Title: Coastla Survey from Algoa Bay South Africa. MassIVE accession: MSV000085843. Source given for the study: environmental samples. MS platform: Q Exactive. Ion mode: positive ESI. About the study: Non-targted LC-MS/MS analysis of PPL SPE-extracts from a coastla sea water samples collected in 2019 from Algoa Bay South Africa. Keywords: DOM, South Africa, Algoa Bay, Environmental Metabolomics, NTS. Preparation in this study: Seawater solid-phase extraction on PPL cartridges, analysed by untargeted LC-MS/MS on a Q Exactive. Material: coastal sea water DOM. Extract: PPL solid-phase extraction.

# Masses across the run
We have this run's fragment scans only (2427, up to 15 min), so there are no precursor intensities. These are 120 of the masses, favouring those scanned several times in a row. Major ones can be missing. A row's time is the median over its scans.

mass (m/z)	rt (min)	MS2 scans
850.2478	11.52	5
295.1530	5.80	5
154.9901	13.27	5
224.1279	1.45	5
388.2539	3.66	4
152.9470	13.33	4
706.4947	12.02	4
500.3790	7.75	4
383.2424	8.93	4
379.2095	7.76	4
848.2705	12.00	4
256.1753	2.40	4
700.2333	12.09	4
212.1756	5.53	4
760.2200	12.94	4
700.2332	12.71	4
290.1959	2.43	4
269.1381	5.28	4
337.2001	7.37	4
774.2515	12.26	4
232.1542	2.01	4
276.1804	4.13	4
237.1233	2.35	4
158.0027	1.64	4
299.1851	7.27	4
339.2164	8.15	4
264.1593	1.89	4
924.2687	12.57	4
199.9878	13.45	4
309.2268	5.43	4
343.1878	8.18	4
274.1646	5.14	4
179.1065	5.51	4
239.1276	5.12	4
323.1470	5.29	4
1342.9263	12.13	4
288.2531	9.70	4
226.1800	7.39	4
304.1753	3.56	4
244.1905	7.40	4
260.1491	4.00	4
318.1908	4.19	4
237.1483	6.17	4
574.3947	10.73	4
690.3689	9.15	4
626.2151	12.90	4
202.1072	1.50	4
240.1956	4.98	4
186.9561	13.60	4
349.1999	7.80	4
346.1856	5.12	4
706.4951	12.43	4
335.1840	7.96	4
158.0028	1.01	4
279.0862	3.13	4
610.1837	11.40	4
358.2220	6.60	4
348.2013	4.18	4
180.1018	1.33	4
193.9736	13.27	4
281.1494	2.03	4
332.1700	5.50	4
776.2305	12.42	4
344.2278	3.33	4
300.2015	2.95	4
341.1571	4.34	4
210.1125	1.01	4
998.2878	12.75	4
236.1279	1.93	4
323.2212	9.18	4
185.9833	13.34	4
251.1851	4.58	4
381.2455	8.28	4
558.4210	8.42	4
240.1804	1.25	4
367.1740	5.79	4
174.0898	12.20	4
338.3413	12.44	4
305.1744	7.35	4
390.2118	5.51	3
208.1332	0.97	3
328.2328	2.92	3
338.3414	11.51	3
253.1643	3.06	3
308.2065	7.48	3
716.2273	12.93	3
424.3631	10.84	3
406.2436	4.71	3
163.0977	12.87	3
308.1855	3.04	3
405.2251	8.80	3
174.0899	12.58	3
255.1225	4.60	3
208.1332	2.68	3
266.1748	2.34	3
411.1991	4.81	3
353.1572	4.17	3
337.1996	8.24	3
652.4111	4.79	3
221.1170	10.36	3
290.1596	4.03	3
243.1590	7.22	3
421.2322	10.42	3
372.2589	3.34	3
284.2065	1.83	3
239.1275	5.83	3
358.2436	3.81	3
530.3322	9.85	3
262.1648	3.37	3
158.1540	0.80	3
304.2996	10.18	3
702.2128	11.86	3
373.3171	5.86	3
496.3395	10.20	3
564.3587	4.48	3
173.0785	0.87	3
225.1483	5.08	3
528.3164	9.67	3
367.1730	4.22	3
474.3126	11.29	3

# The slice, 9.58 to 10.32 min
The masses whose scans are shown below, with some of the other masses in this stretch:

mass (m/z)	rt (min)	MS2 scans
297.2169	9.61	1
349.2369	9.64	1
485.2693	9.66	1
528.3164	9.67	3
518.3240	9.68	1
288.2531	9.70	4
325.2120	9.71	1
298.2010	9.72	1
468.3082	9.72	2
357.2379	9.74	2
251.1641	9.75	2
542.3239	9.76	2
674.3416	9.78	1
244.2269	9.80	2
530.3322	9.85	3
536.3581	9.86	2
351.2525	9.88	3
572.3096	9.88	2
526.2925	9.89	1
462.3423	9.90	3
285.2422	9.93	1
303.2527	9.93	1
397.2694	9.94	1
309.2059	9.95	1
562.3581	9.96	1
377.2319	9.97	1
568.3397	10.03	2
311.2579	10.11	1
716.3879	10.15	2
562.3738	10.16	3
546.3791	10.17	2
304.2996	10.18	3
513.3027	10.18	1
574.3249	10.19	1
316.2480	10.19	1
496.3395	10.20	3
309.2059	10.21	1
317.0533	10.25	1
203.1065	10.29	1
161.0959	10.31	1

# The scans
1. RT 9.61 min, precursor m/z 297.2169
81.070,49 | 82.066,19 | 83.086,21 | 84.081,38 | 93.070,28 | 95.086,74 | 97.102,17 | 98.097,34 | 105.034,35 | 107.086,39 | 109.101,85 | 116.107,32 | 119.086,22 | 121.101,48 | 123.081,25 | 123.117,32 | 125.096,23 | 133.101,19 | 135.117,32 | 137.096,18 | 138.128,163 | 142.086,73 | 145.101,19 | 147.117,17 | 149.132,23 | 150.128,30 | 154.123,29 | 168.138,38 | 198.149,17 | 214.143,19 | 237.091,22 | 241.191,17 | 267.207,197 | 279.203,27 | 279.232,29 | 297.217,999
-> The ion is C16H29N2O3+. Confidence 0.95.
Peak assignments: 81.070: C6H9+; 82.066: C5H8N+; 83.086: C6H11+; 84.081: C5H10N+; 93.070: C7H9+; 95.086: C7H11+; 97.102: C7H13+; 98.097: C6H12N+; 105.034: C7H5O+; 107.086: C8H11+; 109.101: C8H13+; 116.107: C6H14NO+; 119.086: C9H11+; 123.117: C9H15+; 125.096: C8H13O+; 133.101: C10H13+; 135.117: C10H15+; 137.096: C9H13O+; 138.128: C9H16N+; 142.086: C7H12NO2+; 145.101: C11H13+; 147.117: C11H15+; 149.132: C11H17+; 150.128: C10H16N+; 154.123: C9H16NO+; 168.138: C10H18NO+; 198.149: C11H20NO2+; 214.143: C11H20NO3+; 241.191: C13H25N2O2+; 267.207: C15H27N2O2+; 297.217: precursor

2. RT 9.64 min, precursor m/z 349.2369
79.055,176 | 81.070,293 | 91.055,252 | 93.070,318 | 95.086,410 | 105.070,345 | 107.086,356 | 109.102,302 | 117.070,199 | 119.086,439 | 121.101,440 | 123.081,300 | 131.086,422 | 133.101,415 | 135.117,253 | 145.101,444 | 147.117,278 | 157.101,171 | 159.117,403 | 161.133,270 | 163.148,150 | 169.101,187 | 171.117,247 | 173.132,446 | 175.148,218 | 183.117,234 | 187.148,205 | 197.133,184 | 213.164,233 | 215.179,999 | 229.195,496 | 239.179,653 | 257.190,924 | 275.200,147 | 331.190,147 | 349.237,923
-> The ion is C21H33O4+. Confidence 1.00.
Peak assignments: 79.055: C6H7+; 81.070: C6H9+; 91.055: C7H7+; 93.070: C7H9+; 95.086: C7H11+; 105.070: C8H9+; 107.086: C8H11+; 109.102: C8H13+; 117.070: C9H9+; 119.086: C9H11+; 131.086: C10H11+; 133.101: C10H13+; 135.117: C10H15+; 145.101: C11H13+; 147.117: C11H15+; 157.101: C12H13+; 159.117: C12H15+; 161.133: C12H17+; 163.148: C12H19+; 171.117: C13H15+; 173.132: C13H17+; 175.148: C13H19+; 183.117: C14H15+; 187.148: C14H19+; 213.164: C16H21+; 215.179: C16H23+; 229.195: C17H25+; 239.179: C18H23+; 257.190: C18H25O+; 349.237: precursor

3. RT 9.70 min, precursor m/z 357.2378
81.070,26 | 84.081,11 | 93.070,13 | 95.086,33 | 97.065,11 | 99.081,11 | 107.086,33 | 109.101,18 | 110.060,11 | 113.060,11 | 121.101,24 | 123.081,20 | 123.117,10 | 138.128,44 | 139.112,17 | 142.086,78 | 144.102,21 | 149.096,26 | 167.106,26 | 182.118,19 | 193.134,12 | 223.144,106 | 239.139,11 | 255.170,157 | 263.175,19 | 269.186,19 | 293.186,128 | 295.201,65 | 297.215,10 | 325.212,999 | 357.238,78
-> Likely formula C18H32N2O5 ([M+H]+, ion C18H33N2O5+). Confidence 0.89.
Peak assignments: 138.128: C9H16N+; 142.086: C7H12NO2+; 223.144: C12H19N2O2+; 255.170: C13H23N2O3+; 295.201: C16H27N2O3+; 325.212: C17H29N2O4+; 357.238: precursor

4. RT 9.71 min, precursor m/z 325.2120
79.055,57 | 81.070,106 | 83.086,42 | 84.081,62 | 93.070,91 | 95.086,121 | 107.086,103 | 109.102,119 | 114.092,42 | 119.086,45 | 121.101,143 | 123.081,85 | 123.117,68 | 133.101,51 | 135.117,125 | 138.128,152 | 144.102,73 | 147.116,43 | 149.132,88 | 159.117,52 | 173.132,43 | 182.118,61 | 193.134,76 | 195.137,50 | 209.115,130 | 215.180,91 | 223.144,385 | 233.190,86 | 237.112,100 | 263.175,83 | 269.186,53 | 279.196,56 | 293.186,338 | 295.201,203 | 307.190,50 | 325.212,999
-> The ion is C17H29N2O4+. Possibly formed in the source. Confidence 0.96.
Peak assignments: 79.055: C6H7+; 81.070: C6H9+; 83.086: C6H11+; 84.081: C5H10N+; 93.070: C7H9+; 95.086: C7H11+; 107.086: C8H11+; 109.102: C8H13+; 114.092: C6H12NO+; 119.086: C9H11+; 123.117: C9H15+; 133.101: C10H13+; 135.117: C10H15+; 138.128: C9H16N+; 144.102: C7H14NO2+; 147.116: C11H15+; 149.132: C11H17+; 159.117: C12H15+; 173.132: C13H17+; 182.118: C10H16NO2+; 193.134: C11H17N2O+; 195.137: C12H19O2+; 215.180: C16H23+; 223.144: C12H19N2O2+; 233.190: C16H25O+; 237.112: C13H17O4+; 263.175: C15H23N2O2+; 269.186: C14H25N2O3+; 293.186: C16H25N2O3+; 295.201: C16H27N2O3+; 325.212: precursor

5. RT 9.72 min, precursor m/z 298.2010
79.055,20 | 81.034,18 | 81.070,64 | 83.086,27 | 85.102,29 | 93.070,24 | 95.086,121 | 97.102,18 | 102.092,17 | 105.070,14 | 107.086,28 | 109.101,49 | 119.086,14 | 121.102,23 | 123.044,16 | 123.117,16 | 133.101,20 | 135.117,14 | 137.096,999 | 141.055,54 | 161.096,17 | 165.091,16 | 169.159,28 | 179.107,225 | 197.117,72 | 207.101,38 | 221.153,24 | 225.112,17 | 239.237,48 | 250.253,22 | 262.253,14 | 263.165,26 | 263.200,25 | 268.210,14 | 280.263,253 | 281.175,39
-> Likely formula C16H24O4 ([M+NH4]+, ion C16H28NO4+). Confidence 0.94.
Peak assignments: 81.070: C6H9+; 95.086: C7H11+; 109.101: C8H13+; 137.096: C9H13O+; 141.055: C7H9O3+; 179.107: C11H15O2+; 197.117: C11H17O3+

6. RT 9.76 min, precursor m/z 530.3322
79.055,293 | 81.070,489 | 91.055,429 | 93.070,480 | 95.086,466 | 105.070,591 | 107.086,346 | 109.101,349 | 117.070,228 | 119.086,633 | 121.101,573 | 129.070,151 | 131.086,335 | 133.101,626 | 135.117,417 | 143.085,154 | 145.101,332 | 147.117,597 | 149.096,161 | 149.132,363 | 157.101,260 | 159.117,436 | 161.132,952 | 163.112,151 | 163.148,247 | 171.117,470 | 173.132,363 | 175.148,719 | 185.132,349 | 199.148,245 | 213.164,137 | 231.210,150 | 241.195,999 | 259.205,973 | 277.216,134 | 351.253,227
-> Likely formula C27H44O9 ([M+NH4]+, ion C27H48NO9+). Confidence 0.97.
Peak assignments: 79.055: C6H7+; 81.070: C6H9+; 91.055: C7H7+; 93.070: C7H9+; 95.086: C7H11+; 105.070: C8H9+; 107.086: C8H11+; 109.101: C8H13+; 117.070: C9H9+; 119.086: C9H11+; 129.070: C10H9+; 131.086: C10H11+; 133.101: C10H13+; 135.117: C10H15+; 143.085: C11H11+; 145.101: C11H13+; 147.117: C11H15+; 149.096: C10H13O+; 149.132: C11H17+; 157.101: C12H13+; 159.117: C12H15+; 161.132: C12H17+; 163.112: C11H15O+; 163.148: C12H19+; 171.117: C13H15+; 173.132: C13H17+; 175.148: C13H19+; 185.132: C14H17+; 199.148: C15H19+; 213.164: C16H21+; 231.210: C17H27+; 241.195: C18H25+; 259.205: C18H27O+

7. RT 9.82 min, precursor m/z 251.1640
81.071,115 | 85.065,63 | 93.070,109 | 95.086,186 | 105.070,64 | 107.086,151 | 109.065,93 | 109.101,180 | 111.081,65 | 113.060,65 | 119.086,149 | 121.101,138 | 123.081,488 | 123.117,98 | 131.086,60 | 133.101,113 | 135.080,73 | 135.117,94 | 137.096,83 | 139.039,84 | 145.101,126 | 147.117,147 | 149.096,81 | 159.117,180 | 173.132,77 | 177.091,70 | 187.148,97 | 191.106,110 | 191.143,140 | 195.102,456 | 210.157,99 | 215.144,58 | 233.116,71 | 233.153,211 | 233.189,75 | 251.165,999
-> Likely formula C15H22O3 ([M+H]+, ion C15H23O3+). Confidence 0.84.
Peak assignments: 81.071: C6H9+; 85.065: C5H9O+; 93.070: C7H9+; 95.086: C7H11+; 105.070: C8H9+; 107.086: C8H11+; 109.065: C7H9O+; 109.101: C8H13+; 111.081: C7H11O+; 113.060: C6H9O2+; 119.086: C9H11+; 123.117: C9H15+; 131.086: C10H11+; 133.101: C10H13+; 135.080: C9H11O+; 135.117: C10H15+; 137.096: C9H13O+; 139.039: C7H7O3+; 145.101: C11H13+; 147.117: C11H15+; 149.096: C10H13O+; 159.117: C12H15+; 173.132: C13H17+; 177.091: C11H13O2+; 187.148: C14H19+; 191.106: C12H15O2+; 191.143: C13H19O+; 195.102: C11H15O3+; 215.144: C15H19O+; 233.153: C15H21O2+; 251.165: precursor

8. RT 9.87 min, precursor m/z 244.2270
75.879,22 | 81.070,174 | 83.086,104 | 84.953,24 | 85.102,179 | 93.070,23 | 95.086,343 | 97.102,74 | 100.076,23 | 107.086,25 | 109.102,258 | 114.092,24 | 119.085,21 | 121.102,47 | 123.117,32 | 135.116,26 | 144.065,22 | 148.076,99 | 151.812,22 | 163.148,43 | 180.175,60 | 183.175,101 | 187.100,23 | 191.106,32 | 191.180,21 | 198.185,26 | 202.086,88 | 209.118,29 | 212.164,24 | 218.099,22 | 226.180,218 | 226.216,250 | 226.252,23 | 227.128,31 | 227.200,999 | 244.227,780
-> The ion is C14H30NO2+. Confidence 1.00. Class: Organonitrogen compounds.
Peak assignments: 81.070: C6H9+; 83.086: C6H11+; 85.102: C6H13+; 95.086: C7H11+; 97.102: C7H13+; 109.102: C8H13+; 163.148: C12H19+; 180.175: C12H22N+; 183.175: C12H23O+; 227.200: C14H27O2+; 244.227: precursor

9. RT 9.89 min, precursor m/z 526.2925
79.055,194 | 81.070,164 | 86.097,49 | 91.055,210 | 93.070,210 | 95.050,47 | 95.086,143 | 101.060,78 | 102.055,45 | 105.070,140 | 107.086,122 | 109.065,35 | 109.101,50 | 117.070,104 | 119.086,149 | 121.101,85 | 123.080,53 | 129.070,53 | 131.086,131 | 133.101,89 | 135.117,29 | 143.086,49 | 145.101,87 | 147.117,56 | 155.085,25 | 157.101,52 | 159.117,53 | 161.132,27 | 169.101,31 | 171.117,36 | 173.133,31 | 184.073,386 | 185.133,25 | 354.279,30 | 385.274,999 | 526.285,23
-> The ion is C27H45NO7P+. Confidence 0.99. Class: Glycerophospholipids.
Peak assignments: 79.055: C6H7+; 81.070: C6H9+; 86.097: C5H12N+; 91.055: C7H7+; 93.070: C7H9+; 95.050: C6H7O+; 95.086: C7H11+; 101.060: C5H9O2+; 102.055: C4H8NO2+; 105.070: C8H9+; 107.086: C8H11+; 109.101: C8H13+; 117.070: C9H9+; 119.086: C9H11+; 129.070: C10H9+; 131.086: C10H11+; 133.101: C10H13+; 143.086: C11H11+; 145.101: C11H13+; 147.117: C11H15+; 157.101: C12H13+; 159.117: C12H15+; 184.073: C5H15NO4P+; 385.274: C25H37O3+

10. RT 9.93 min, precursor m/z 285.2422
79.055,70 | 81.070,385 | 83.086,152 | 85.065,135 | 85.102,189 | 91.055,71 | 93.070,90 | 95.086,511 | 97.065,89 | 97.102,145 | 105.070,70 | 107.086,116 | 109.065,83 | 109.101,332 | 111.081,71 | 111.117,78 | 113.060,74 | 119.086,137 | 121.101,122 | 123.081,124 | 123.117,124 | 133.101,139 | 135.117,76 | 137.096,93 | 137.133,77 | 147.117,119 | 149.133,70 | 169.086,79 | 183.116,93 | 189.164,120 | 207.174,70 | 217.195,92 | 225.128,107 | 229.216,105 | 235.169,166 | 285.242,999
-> The ion is C17H33O3+. Confidence 1.00.
Peak assignments: 79.055: C6H7+; 81.070: C6H9+; 83.086: C6H11+; 85.065: C5H9O+; 85.102: C6H13+; 91.055: C7H7+; 93.070: C7H9+; 95.086: C7H11+; 97.065: C6H9O+; 97.102: C7H13+; 105.070: C8H9+; 107.086: C8H11+; 109.065: C7H9O+; 109.101: C8H13+; 111.081: C7H11O+; 111.117: C8H15+; 113.060: C6H9O2+; 119.086: C9H11+; 123.117: C9H15+; 133.101: C10H13+; 135.117: C10H15+; 137.096: C9H13O+; 137.133: C10H17+; 147.117: C11H15+; 149.133: C11H17+; 189.164: C14H21+; 207.174: C14H23O+; 217.195: C16H25+; 229.216: C14H29O2+; 285.242: precursor

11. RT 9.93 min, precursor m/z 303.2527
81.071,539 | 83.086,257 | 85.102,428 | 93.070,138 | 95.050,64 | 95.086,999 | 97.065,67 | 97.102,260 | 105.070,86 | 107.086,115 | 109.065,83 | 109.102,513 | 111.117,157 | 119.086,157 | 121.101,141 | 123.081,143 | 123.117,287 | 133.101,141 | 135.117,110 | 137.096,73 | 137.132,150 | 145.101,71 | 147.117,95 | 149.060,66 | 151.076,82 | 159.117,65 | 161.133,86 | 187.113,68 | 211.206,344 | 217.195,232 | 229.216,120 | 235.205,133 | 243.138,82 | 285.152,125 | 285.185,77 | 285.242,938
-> Tentatively the lipid MG 14:0 (C17H34O4, [M+H]+). Confidence 0.62.
Peak assignments: 81.071: C6H9+; 83.086: C6H11+; 85.102: C6H13+; 93.070: C7H9+; 95.050: C6H7O+; 95.086: C7H11+; 97.065: C6H9O+; 97.102: C7H13+; 105.070: C8H9+; 107.086: C8H11+; 109.065: C7H9O+; 109.102: C8H13+; 111.117: C8H15+; 119.086: C9H11+; 123.117: C9H15+; 133.101: C10H13+; 135.117: C10H15+; 137.096: C9H13O+; 137.132: C10H17+; 145.101: C11H13+; 147.117: C11H15+; 159.117: C12H15+; 161.133: C12H17+; 211.206: C14H27O+; 217.195: C16H25+; 229.216: C14H29O2+; 235.205: C16H27O+; 285.242: C17H33O3+

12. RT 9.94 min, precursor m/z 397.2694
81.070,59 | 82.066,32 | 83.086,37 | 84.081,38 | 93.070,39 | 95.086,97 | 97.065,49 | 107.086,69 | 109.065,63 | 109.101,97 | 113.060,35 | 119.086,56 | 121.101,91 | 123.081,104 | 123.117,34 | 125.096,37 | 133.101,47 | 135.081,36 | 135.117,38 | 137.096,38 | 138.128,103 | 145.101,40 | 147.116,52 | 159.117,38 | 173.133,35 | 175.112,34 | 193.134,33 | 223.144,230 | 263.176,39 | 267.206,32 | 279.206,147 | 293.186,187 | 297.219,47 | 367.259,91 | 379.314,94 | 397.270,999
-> Tentative composition C21H37N2O5+. Confidence 0.58.
Peak assignments: 81.070: C6H9+; 82.066: C5H8N+; 83.086: C6H11+; 84.081: C5H10N+; 93.070: C7H9+; 95.086: C7H11+; 97.065: C6H9O+; 107.086: C8H11+; 109.065: C7H9O+; 109.101: C8H13+; 113.060: C6H9O2+; 119.086: C9H11+; 123.117: C9H15+; 125.096: C8H13O+; 133.101: C10H13+; 135.081: C9H11O+; 135.117: C10H15+; 137.096: C9H13O+; 138.128: C9H16N+; 145.101: C11H13+; 147.116: C11H15+; 159.117: C12H15+; 173.133: C13H17+; 175.112: C12H15O+; 193.134: C11H17N2O+; 223.144: C12H19N2O2+; 263.176: C15H23N2O2+; 293.186: C16H25N2O3+; 297.219: C16H29N2O3+; 367.259: C20H35N2O4+; 397.270: precursor

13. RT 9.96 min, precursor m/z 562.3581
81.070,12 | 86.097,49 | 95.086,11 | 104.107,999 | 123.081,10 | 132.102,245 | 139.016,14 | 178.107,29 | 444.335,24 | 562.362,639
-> Small ions: 132.102 C6H14NO2+, 104.107 C5H14NO+. Tentative formulas, best first: C28H52NO10+, score 0.85. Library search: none.

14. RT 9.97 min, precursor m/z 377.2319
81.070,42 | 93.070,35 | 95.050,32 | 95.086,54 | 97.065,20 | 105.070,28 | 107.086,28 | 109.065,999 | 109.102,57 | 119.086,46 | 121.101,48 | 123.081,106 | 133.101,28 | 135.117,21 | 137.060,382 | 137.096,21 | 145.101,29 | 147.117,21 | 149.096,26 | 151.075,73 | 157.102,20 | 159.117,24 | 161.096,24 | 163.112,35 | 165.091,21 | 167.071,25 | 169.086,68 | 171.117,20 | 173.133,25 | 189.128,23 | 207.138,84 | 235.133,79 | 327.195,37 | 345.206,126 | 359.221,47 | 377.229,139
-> The ion is C22H33O5+. Confidence 1.00.
Peak assignments: 81.070: C6H9+; 95.086: C7H11+; 109.065: C7H9O+; 109.102: C8H13+; 119.086: C9H11+; 137.060: C8H9O2+; 151.075: C9H11O2+; 169.086: C9H13O3+; 207.138: C13H19O2+; 235.133: C14H19O3+; 345.206: C21H29O4+; 377.229: precursor

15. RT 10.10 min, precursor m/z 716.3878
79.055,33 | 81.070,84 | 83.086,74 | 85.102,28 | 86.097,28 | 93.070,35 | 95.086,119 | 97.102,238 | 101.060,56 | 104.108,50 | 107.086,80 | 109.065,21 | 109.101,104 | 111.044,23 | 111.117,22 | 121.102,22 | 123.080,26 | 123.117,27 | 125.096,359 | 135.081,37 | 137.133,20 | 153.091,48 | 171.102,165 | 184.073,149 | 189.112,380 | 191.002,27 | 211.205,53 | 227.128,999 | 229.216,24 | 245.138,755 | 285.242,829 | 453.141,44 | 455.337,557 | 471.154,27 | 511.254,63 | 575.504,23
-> Small ions: 171.102 C9H15O3+, 125.096 C8H13O+, 109.101 C8H13+, 107.086 C8H11+, 104.108 C5H14NO+, 101.060 C5H9O2+, 97.102 C7H13+, 95.086 C7H11+, 83.086 C6H11+, 81.070 C6H9+. Formula: undetermined. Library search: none.

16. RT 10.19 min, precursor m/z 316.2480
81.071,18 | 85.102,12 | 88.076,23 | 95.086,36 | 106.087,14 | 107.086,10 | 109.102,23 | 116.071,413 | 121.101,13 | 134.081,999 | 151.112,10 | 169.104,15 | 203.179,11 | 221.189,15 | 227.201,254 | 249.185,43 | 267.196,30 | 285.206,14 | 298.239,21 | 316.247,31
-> Level 3: related to the [M+H]+ ion of Lauryl diethanolamide, CCCCCCCCCCCC(=O)N(CCO)CCO, with +CO (+27.9949 Da). Formula C17H33NO4, [M+H]+. Treat the relationship as a lead only.
Peak assignments: 81.071: C6H9+; 85.102: C6H13+; 88.076: C4H10NO+; 95.086: C7H11+; 106.087: C4H12NO2+; 107.086: C8H11+; 109.102: C8H13+; 116.071: C5H10NO2+; 134.081: C5H12NO3+; 227.201: C14H27O2+; 316.247: precursor

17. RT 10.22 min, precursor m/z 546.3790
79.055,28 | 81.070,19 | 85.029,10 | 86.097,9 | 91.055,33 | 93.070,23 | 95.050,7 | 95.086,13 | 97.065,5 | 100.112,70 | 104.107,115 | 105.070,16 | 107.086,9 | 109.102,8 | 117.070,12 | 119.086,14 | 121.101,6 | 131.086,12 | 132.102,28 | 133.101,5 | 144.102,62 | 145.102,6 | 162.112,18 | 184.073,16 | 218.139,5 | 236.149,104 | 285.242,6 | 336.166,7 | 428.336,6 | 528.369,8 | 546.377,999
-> LDGTS 22:6, C32H51NO6, [M+H]+; lyso-DGTS or lyso-DGTA betaine lipid by its class-specific fragments. The chain is known only by its carbons and double bonds.
Peak assignments: 79.055: C6H7+; 81.070: C6H9+; 85.029: C4H5O2+; 91.055: C7H7+; 93.070: C7H9+; 95.050: C6H7O+; 95.086: C7H11+; 97.065: C6H9O+; 100.112: C6H14N+; 105.070: C8H9+; 107.086: C8H11+; 109.102: C8H13+; 117.070: C9H9+; 119.086: C9H11+; 131.086: C10H11+; 132.102: C6H14NO2+; 133.101: C10H13+; 144.102: C7H14NO2+; 145.102: C11H13+; 162.112: C7H16NO3+; 218.139: C10H20NO4+; 236.149: C10H22NO5+; 528.369: C32H50NO5+; 546.377: precursor

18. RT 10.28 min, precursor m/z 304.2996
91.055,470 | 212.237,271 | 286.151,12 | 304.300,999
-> The ion is C21H38N+. Confidence 1.00. Class: Benzene and substituted derivatives.
Peak assignments: 91.055: C7H7+; 212.237: C14H30N+; 304.300: precursor

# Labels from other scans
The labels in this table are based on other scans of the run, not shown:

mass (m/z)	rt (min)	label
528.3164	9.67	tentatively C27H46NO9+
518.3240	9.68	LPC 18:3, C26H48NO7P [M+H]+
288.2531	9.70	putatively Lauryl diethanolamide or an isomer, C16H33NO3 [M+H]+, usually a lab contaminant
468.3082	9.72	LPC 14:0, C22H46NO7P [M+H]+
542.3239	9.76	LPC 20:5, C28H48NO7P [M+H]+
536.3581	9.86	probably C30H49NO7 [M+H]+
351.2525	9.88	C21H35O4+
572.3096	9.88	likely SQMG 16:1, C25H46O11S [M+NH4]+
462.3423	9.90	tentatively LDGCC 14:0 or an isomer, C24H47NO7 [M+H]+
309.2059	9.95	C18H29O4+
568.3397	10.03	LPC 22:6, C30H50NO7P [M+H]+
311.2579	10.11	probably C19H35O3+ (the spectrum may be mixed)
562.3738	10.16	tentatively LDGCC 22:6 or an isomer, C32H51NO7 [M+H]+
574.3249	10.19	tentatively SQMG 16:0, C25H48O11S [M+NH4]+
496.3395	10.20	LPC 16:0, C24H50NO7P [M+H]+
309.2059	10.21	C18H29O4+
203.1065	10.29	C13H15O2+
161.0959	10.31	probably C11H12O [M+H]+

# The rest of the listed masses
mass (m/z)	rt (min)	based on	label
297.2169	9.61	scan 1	C16H29N2O3+
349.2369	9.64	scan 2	C21H33O4+
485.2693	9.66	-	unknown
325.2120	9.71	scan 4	probably C17H29N2O4+
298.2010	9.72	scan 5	probably C16H24O4 [M+NH4]+
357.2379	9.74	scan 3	probably C18H32N2O5 [M+H]+
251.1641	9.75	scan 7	probably C15H22O3 [M+H]+
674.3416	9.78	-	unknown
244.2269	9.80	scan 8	C14H30NO2+
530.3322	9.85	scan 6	probably C27H44O9 [M+NH4]+
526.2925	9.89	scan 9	C27H45NO7P+
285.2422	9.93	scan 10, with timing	probably [M+H-H2O]+ of the molecule that gives 303.2527 (tentatively MG 14:0)
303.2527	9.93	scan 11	tentatively MG 14:0, C17H34O4 [M+H]+
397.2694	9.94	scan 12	tentatively C21H37N2O5+
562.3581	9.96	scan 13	unknown
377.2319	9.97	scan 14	C22H33O5+
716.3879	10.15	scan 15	unknown
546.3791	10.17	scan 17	LDGTS 22:6, C32H51NO6 [M+H]+
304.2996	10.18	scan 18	C21H38N+
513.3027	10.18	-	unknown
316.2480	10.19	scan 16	probably C17H33NO4 [M+H]+
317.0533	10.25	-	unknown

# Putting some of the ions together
- At 9.93 min, 2 masses probably come from one molecule, tentatively MG 14:0 (C17H34O4): 303.2527 [M+H]+ and 285.2422 [M+H-H2O]+.